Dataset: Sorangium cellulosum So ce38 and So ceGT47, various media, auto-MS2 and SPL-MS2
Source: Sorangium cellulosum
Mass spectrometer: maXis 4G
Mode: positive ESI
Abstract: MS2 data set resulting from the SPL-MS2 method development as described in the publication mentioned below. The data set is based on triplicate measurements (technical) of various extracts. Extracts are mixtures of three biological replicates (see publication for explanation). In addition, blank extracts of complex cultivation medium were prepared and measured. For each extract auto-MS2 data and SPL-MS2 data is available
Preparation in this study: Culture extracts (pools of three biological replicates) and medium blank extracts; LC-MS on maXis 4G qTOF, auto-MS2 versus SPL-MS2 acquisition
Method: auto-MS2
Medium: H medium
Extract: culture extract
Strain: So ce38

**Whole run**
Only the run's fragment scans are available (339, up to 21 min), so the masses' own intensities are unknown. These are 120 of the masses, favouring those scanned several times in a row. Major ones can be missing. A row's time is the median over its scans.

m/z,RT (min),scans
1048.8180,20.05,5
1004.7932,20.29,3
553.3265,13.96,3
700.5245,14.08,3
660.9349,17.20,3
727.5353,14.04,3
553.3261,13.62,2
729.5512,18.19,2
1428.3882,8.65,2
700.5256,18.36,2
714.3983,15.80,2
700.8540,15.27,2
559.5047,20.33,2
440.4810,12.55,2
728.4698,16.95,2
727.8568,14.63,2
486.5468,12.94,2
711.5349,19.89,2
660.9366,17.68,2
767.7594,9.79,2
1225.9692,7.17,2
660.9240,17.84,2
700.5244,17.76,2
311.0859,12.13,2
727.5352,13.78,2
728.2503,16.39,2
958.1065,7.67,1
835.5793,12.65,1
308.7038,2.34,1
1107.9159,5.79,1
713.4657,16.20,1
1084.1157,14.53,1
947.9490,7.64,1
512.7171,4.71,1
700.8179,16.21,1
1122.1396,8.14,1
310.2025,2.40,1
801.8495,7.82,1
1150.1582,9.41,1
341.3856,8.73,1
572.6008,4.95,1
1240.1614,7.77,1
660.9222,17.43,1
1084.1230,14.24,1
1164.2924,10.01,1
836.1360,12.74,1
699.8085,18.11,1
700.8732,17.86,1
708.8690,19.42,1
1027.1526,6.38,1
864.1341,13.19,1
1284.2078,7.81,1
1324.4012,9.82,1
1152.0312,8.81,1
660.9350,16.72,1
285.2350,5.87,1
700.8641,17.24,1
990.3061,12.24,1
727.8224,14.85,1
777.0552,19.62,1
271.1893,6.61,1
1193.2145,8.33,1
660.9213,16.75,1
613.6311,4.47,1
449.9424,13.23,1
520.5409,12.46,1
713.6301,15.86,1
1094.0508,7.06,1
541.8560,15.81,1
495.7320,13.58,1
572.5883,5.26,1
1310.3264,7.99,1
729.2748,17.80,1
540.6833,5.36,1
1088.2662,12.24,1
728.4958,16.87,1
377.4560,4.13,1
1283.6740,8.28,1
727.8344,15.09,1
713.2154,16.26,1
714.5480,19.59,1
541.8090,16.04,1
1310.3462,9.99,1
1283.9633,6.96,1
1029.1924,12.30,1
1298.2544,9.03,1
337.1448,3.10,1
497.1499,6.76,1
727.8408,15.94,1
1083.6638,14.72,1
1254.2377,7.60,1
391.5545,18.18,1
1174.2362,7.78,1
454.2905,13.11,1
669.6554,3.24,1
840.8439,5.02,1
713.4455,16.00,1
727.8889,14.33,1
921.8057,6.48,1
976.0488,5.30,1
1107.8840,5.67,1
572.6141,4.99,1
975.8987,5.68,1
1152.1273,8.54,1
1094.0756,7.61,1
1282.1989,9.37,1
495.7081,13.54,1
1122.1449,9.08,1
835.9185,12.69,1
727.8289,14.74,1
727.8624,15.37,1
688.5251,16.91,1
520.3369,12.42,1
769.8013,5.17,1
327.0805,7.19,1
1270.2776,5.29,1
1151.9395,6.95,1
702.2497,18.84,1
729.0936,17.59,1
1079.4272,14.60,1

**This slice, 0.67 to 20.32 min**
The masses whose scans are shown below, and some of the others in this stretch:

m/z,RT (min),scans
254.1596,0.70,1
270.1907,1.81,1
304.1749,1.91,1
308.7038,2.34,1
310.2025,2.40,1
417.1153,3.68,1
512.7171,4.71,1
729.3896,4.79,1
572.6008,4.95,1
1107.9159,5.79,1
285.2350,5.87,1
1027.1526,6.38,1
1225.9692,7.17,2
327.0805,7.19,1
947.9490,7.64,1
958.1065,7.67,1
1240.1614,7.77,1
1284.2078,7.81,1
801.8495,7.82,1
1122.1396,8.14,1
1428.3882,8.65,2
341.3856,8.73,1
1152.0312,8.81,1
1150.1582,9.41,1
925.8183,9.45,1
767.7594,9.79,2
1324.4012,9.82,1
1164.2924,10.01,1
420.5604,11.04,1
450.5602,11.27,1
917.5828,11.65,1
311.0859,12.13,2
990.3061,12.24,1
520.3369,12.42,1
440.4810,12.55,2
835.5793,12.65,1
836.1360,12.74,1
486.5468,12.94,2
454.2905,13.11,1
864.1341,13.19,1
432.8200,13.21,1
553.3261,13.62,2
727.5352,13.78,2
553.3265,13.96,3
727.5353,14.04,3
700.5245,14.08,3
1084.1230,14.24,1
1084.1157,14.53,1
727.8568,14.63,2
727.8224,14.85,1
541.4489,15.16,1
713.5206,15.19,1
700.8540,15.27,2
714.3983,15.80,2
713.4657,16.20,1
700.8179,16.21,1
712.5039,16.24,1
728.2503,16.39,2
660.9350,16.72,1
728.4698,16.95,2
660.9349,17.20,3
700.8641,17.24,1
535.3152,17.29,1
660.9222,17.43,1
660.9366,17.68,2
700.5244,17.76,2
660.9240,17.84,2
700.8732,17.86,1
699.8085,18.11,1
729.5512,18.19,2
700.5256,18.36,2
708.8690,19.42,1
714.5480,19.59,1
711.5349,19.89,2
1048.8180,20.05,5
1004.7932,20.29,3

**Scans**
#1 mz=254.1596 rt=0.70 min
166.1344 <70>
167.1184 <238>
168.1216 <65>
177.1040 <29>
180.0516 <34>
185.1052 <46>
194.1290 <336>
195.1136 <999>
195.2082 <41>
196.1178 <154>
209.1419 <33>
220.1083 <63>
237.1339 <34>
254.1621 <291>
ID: Tentatively Verpacamide A, NC(N)=NCCCC1NC(=O)C2CCCN2C1=O or a related isomer (C11H19N5O2, [M+H]+). (p = 0.64). Likely class: Carboxylic acids and derivatives.
Assigned peaks:
166.1344 C9H16N3+
167.1184 C9H15N2O+
194.1290 C10H16N3O+
195.1136 C10H15N2O2+
254.1621 C11H20N5O2+ precursor

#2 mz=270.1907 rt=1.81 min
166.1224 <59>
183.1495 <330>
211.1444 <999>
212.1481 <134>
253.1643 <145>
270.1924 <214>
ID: Tentatively cyclo(L-Leu-Arg), CC(C)CC1NC(=O)C(CCCNC(=N)N)NC1=O or a related isomer (C12H23N5O2, [M+H]+). (p = 0.51). Likely class: Carboxylic acids and derivatives.
Assigned peaks:
166.1224 C10H16NO+
183.1495 C10H19N2O+
211.1444 C11H19N2O2+
253.1643 C12H21N4O2+
270.1924 C12H24N5O2+ precursor
Candidates for C12H23N5O2 [M+H]+, with the chance of each:
cyclo(L-Leu-Arg), CC(C)CC1NC(=O)C(CCCNC(=N)N)NC1=O: 0.36
CCC(C)C1NC(=O)C(CCCNC(=N)N)NC1=O (in silico): 0.08
other: 0.56

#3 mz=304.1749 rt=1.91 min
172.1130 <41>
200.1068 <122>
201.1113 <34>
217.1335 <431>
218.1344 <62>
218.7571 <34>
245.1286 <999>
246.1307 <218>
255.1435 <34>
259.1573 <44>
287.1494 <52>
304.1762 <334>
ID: Likely N=C(N)NCCCC1NC(=O)C(Cc2ccccc2)NC1=O or a close isomer (C15H21N5O2, [M+H]+). (p = 0.73). Likely class: Carboxylic acids and derivatives.
Assigned peaks:
172.1130 C12H14N+
200.1068 C13H14NO+
217.1335 C13H17N2O+
245.1286 C14H17N2O2+
287.1494 C15H19N4O2+
304.1762 C15H22N5O2+ precursor

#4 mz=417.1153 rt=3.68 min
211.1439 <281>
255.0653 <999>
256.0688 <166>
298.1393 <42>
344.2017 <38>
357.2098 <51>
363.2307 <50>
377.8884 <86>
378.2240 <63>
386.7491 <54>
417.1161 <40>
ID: Tentatively Daidzin, O=c1c(-c2ccc(O)cc2)coc2cc(OC3OC(CO)C(O)C(O)C3O)ccc12 or a related isomer (C21H20O9, [M+H]+). (p = 0.69). Likely class: Flavonoids.
Assigned peaks:
255.0653 C15H11O4+
417.1161 C21H21O9+ precursor
Candidates for C21H20O9 [M+H]+, with the chance of each:
Daidzin, O=c1c(-c2ccc(O)cc2)coc2cc(OC3OC(CO)C(O)C(O)C3O)ccc12: 0.30
O=c1c(Oc2ccccc2)coc2cc(OC3OC(CO)C(O)C(O)C3O)ccc12: 0.03
other: 0.67

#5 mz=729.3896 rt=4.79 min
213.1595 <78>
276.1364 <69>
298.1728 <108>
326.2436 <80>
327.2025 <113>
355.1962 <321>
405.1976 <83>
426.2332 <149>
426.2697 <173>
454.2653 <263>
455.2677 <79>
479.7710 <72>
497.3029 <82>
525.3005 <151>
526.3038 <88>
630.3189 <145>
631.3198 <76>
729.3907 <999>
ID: Formula candidates: C37H58N2NaO11+ 0.12.

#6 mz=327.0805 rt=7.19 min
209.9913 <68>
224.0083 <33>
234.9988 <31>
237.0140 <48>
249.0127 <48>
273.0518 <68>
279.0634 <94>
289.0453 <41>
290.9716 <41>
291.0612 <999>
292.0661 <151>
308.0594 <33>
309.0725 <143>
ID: Losses from the precursor: H2O to 309.0725, 2 H2O to 291.0612.

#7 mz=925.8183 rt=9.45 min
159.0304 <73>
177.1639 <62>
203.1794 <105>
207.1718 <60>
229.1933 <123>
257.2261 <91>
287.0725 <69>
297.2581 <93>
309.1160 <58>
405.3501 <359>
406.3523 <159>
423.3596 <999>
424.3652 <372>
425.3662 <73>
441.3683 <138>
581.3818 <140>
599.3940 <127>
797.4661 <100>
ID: Best ion formula, uncertain: C60H109O6+. (p = 0.59).
Assigned peaks:
177.1639 C13H21+
203.1794 C15H23+
229.1933 C17H25+
257.2261 C19H29+
297.2581 C22H33+
405.3501 C30H45+
423.3596 C30H47O+

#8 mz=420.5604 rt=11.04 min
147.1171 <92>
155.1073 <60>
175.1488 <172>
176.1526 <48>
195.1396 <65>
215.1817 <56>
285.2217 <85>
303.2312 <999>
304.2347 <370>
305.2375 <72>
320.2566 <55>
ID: Low-mass fragments fit 155.1073 C9H15O2+, 147.1171 C11H15+.

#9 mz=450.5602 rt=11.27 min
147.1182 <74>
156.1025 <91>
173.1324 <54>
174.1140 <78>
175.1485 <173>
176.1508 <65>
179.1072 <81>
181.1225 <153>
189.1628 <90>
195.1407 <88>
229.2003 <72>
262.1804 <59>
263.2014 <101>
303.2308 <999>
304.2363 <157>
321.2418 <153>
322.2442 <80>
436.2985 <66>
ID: Low-mass fragments fit 173.1324 C13H17+, 156.1025 C8H14NO2+.

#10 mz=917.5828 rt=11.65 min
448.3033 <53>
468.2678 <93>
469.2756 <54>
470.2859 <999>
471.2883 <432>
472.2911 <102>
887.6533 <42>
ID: Best ion formula, uncertain: C52H82N2NaO10+. (p = 0.72)

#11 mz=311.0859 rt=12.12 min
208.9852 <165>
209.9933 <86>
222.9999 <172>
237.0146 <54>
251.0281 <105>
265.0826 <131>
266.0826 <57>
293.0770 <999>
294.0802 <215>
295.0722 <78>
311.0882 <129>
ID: Losses from the precursor: H2O to 293.0770, CH2O2 to 265.0826. Formula candidates: C13H15N2O7+ 0.70; C11H20O8P+ 0.23. Top candidate: [M+H]+ of C13H14N2O7. Assuming C13H15N2O7+: fragment formulas: 293.0770 C13H13N2O6+, 265.0826 C12H13N2O5+, 251.0281 C10H7N2O6+, 237.0146 C9H5N2O6+.

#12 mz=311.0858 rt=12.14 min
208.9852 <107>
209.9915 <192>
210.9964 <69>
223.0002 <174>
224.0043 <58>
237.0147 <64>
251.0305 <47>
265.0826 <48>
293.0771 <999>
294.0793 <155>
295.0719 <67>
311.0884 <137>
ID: Losses from the precursor: H2O to 293.0771. Formula candidates: C11H20O8P+ 0.37; C16H16NaO5+ 0.12.

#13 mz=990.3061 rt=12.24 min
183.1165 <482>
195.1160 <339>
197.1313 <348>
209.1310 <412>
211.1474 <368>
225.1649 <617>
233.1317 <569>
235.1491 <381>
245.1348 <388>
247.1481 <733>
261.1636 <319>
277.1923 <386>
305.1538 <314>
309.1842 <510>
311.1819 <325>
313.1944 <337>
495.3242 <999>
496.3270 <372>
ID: Unassigned.

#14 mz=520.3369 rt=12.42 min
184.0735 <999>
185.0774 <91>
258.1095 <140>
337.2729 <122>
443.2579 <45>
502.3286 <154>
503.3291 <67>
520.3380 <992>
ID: C26H51NO7P+; most likely C26H50NO7P as [M+H]+. No structure assigned. (p = 0.95). Likely class: Glycerophospholipids.
Assigned peaks:
184.0735 C5H15NO4P+
258.1095 C8H21NO6P+
337.2729 C21H37O3+
443.2579 C23H40O6P+
502.3286 C26H49NO6P+
520.3380 C26H51NO7P+ precursor

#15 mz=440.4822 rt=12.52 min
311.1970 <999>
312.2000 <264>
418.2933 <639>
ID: Best ion formula, uncertain: C29H62NO+. A better scan would help confirm this.

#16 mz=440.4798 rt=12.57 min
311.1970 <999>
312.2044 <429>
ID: Best ion formula, uncertain: C29H62NO+.

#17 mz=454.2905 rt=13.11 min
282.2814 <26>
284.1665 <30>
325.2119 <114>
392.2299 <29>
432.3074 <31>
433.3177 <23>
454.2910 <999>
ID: Likely Pellasoren A, CCC=C(OC)C(=O)NC(C)C=C(C)C=C(C)C=CCC(C)C1OC(=O)C(C)CC1C or a close isomer (C26H41NO4, [M+Na]+). (p = 0.82).
Assigned peaks:
284.1665 C18H22NO2+
325.2119 C20H30NaO2+
454.2910 C26H41NNaO4+ precursor
Candidates for C26H41NO4 [M+Na]+, with the chance of each:
Pellasoren A, CCC=C(OC)C(=O)NC(C)C=C(C)C=C(C)C=CCC(C)C1OC(=O)C(C)CC1C: 0.36
CC(=O)C1CCC2C3CCC4CC(O)C(N5CCOC(C)C5)CC4(C)C3C(=O)CC12C: 0.11
CC(=O)C1C(C)CC2C3CCC4CC(O)C(N5CCOCC5)CC4(C)C3C(=O)CC21C: 0.03
other: 0.50

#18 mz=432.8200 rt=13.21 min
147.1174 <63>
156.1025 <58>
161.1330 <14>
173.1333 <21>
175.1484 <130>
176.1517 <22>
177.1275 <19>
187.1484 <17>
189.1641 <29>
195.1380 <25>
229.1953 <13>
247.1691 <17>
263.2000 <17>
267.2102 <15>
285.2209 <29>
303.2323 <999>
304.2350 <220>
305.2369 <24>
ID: Low-mass fragments fit 156.1025 C8H14NO2+, 147.1174 C11H15+.

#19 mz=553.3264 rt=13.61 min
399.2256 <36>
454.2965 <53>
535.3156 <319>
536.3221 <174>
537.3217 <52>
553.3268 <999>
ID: Losses from the precursor: H2O to 535.3156. Formula candidates: C32H45N2O6+ 0.39.

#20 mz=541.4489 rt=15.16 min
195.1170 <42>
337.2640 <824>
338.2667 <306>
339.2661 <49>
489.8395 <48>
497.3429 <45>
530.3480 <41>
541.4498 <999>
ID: Best ion formula, uncertain: C38H57N2+. (p = 0.86).
Assigned peaks:
195.1170 C15H15+
337.2640 C23H33N2+
541.4498 C38H57N2+ precursor
Candidates for C38H56N2 [M+H]+, with the chance of each:
Sandacrabin A, CC(C)=CCCC(C)=CCCC(C)=CCn1c(C=C(C)CCC=C(C)CCC=C(C)C)nc2cc(C)c(C)cc21: 0.16
other: 0.84

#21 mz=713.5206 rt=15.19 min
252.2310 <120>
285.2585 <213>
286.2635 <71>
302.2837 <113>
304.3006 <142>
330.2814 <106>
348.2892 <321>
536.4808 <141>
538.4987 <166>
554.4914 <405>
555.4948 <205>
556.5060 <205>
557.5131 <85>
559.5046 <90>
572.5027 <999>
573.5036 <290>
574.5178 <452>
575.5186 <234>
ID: C39H74N2O7P+; most likely C39H73N2O7P as [M+H]+. No structure assigned. (p = 0.80). Likely class: Organic phosphoric acids and derivatives.
Assigned peaks:
252.2310 C16H30NO+
285.2585 C21H33+
302.2837 C21H36N+
304.3006 C21H38N+
330.2814 C22H36NO+
348.2892 C22H38NO2+
538.4987 C37H64NO+
554.4914 C37H64NO2+
572.5027 C37H66NO3+
574.5178 C37H68NO3+

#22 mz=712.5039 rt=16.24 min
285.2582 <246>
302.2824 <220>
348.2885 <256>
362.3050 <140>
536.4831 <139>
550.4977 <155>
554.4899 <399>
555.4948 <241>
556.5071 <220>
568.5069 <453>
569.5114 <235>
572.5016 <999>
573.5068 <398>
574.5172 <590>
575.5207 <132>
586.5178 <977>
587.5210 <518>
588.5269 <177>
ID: Formula candidates: C43H71NO5P+ 0.09.

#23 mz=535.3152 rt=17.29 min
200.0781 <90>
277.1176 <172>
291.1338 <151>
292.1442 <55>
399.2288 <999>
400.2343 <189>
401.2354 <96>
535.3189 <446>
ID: Formula candidates: C32H43N2O5+ 0.16.

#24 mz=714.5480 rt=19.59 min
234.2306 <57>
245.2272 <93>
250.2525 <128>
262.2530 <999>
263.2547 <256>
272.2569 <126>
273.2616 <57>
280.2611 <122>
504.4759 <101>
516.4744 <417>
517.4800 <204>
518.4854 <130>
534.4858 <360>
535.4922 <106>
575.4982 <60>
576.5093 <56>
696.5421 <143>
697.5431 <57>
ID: Tentatively the lipid HexCer 34:2;O3 (C40H75NO9, [M+H]+). (p = 0.52).
Assigned peaks:
245.2272 C18H29+
250.2525 C17H32N+
262.2530 C18H32N+
272.2569 C16H34NO2+
504.4759 C33H62NO2+
518.4854 C38H62+•
534.4858 C34H64NO3+
696.5421 C40H74NO8+

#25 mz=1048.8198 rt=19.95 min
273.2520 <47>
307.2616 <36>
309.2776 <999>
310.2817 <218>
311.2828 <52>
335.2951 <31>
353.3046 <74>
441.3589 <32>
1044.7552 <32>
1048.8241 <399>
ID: Best ion formula, uncertain: C58H114NO14+. (p = 0.67).
Assigned peaks:
309.2776 C20H37O2+
353.3046 C22H41O3+
1048.8241 C58H114NO14+ precursor
Candidates for C58H110O14 [M+NH4]+, with the chance of each:
CCCCCCCCC=CCCCCCCCC(=O)OCCOCCOCCOCCOCCOCCOCCOCCOCCOCCOCCOC(=O)CCCCCCCC=CCCCCCCCC (in silico): 0.20
other: 0.80

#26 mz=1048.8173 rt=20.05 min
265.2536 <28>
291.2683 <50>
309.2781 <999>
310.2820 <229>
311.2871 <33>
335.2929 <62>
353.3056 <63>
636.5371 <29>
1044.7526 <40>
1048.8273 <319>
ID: Best ion formula, uncertain: C58H114NO14+. (p = 0.67).
Assigned peaks:
291.2683 C20H35O+
309.2781 C20H37O2+
335.2929 C22H39O2+
353.3056 C22H41O3+
1048.8273 C58H114NO14+ precursor
Candidates for C58H110O14 [M+NH4]+, with the chance of each:
CCCCCCCCC=CCCCCCCCC(=O)OCCOCCOCCOCCOCCOCCOCCOCCOCCOCCOCCOC(=O)CCCCCCCC=CCCCCCCCC (in silico): 0.20
other: 0.80

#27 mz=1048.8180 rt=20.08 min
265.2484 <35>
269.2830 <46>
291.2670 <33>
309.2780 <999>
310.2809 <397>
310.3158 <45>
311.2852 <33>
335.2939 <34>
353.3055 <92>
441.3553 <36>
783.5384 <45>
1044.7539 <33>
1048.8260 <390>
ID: Best ion formula, uncertain: C58H114NO14+. (p = 0.67).
Assigned peaks:
269.2830 C18H37O+
309.2780 C20H37O2+
353.3055 C22H41O3+
1048.8260 C58H114NO14+ precursor
Candidates for C58H110O14 [M+NH4]+, with the chance of each:
CCCCCCCCC=CCCCCCCCC(=O)OCCOCCOCCOCCOCCOCCOCCOCCOCCOCCOCCOC(=O)CCCCCCCC=CCCCCCCCC (in silico): 0.20
other: 0.80

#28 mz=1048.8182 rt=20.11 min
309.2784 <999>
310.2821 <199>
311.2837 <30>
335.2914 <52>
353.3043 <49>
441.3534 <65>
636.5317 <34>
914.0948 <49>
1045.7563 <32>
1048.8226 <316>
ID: Best ion formula, uncertain: C58H114NO14+. (p = 0.67).
Assigned peaks:
309.2784 C20H37O2+
353.3043 C22H41O3+
441.3534 C33H45+
1048.8226 C58H114NO14+ precursor
Candidates for C58H110O14 [M+NH4]+, with the chance of each:
CCCCCCCCC=CCCCCCCCC(=O)OCCOCCOCCOCCOCCOCCOCCOCCOCCOCCOCCOC(=O)CCCCCCCC=CCCCCCCCC (in silico): 0.20
other: 0.80

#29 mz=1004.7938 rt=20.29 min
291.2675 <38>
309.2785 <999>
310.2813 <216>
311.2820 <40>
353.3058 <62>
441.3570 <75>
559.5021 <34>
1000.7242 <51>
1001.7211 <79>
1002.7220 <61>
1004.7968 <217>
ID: Best ion formula, uncertain: C56H110NO13+. (p = 0.66).
Assigned peaks:
309.2785 C20H37O2+
353.3058 C22H41O3+
441.3570 C26H49O5+
1004.7968 C56H110NO13+ precursor
Candidates for C56H106O13 [M+NH4]+, with the chance of each:
CCCCCCCCC=CCCCCCCCC(=O)OCCOCCOCCOCCOCCOCCOCCOCCOCCOCCOC(=O)CCCCCCCC=CCCCCCCCC (in silico): 0.14
other: 0.86

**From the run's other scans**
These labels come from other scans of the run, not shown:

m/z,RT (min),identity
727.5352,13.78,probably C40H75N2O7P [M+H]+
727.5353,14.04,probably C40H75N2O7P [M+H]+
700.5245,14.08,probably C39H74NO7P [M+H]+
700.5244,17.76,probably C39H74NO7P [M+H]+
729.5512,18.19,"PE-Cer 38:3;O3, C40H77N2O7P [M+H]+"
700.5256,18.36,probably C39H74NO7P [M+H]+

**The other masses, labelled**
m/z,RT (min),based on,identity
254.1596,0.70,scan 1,"tentatively Verpacamide A or an isomer, C11H19N5O2 [M+H]+"
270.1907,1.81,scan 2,"tentatively cyclo(L-Leu-Arg) or an isomer, C12H23N5O2 [M+H]+"
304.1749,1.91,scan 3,"likely N=C(N)NCCCC1NC(=O)C(Cc2ccccc2)NC1=O or an isomer, C15H21N5O2 [M+H]+"
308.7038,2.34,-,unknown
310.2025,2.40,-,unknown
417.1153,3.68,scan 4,"tentatively Daidzin or an isomer, C21H20O9 [M+H]+"
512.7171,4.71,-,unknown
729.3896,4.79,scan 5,unknown
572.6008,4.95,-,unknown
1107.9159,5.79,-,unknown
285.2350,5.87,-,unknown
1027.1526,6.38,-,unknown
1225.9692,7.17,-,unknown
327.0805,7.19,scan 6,unknown
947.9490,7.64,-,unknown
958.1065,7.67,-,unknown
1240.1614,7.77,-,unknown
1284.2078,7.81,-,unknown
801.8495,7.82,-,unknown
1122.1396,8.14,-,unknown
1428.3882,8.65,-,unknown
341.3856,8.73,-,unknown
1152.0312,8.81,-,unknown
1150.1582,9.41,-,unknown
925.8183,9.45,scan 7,tentatively C60H109O6+
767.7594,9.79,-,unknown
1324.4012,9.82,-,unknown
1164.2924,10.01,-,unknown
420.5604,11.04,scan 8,unknown
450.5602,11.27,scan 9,unknown
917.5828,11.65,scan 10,tentatively C52H82N2NaO10+
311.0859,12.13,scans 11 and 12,unknown
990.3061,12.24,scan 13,unknown
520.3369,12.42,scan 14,probably C26H50NO7P [M+H]+
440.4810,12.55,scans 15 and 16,tentatively C29H62NO+
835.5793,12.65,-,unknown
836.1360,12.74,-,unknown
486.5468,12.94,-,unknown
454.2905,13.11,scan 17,"likely Pellasoren A or an isomer, C26H41NO4 [M+Na]+"
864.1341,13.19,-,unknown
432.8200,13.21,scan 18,unknown
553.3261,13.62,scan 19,unknown
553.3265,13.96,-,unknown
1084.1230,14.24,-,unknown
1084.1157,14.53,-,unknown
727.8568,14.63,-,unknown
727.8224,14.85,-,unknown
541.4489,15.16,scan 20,tentatively C38H57N2+
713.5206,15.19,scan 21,probably C39H73N2O7P [M+H]+
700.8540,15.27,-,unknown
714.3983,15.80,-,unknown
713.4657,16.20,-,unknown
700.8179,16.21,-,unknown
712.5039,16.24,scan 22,unknown
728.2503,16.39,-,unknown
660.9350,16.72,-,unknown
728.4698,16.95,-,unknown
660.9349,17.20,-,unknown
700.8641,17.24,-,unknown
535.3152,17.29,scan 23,unknown
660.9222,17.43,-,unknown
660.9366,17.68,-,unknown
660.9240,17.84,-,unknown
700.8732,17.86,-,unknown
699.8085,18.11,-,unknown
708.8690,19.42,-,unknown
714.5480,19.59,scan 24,"tentatively HexCer 34:2;O3, C40H75NO9 [M+H]+"
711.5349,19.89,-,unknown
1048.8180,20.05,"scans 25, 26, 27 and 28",tentatively C58H114NO14+
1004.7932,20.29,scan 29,tentatively C56H110NO13+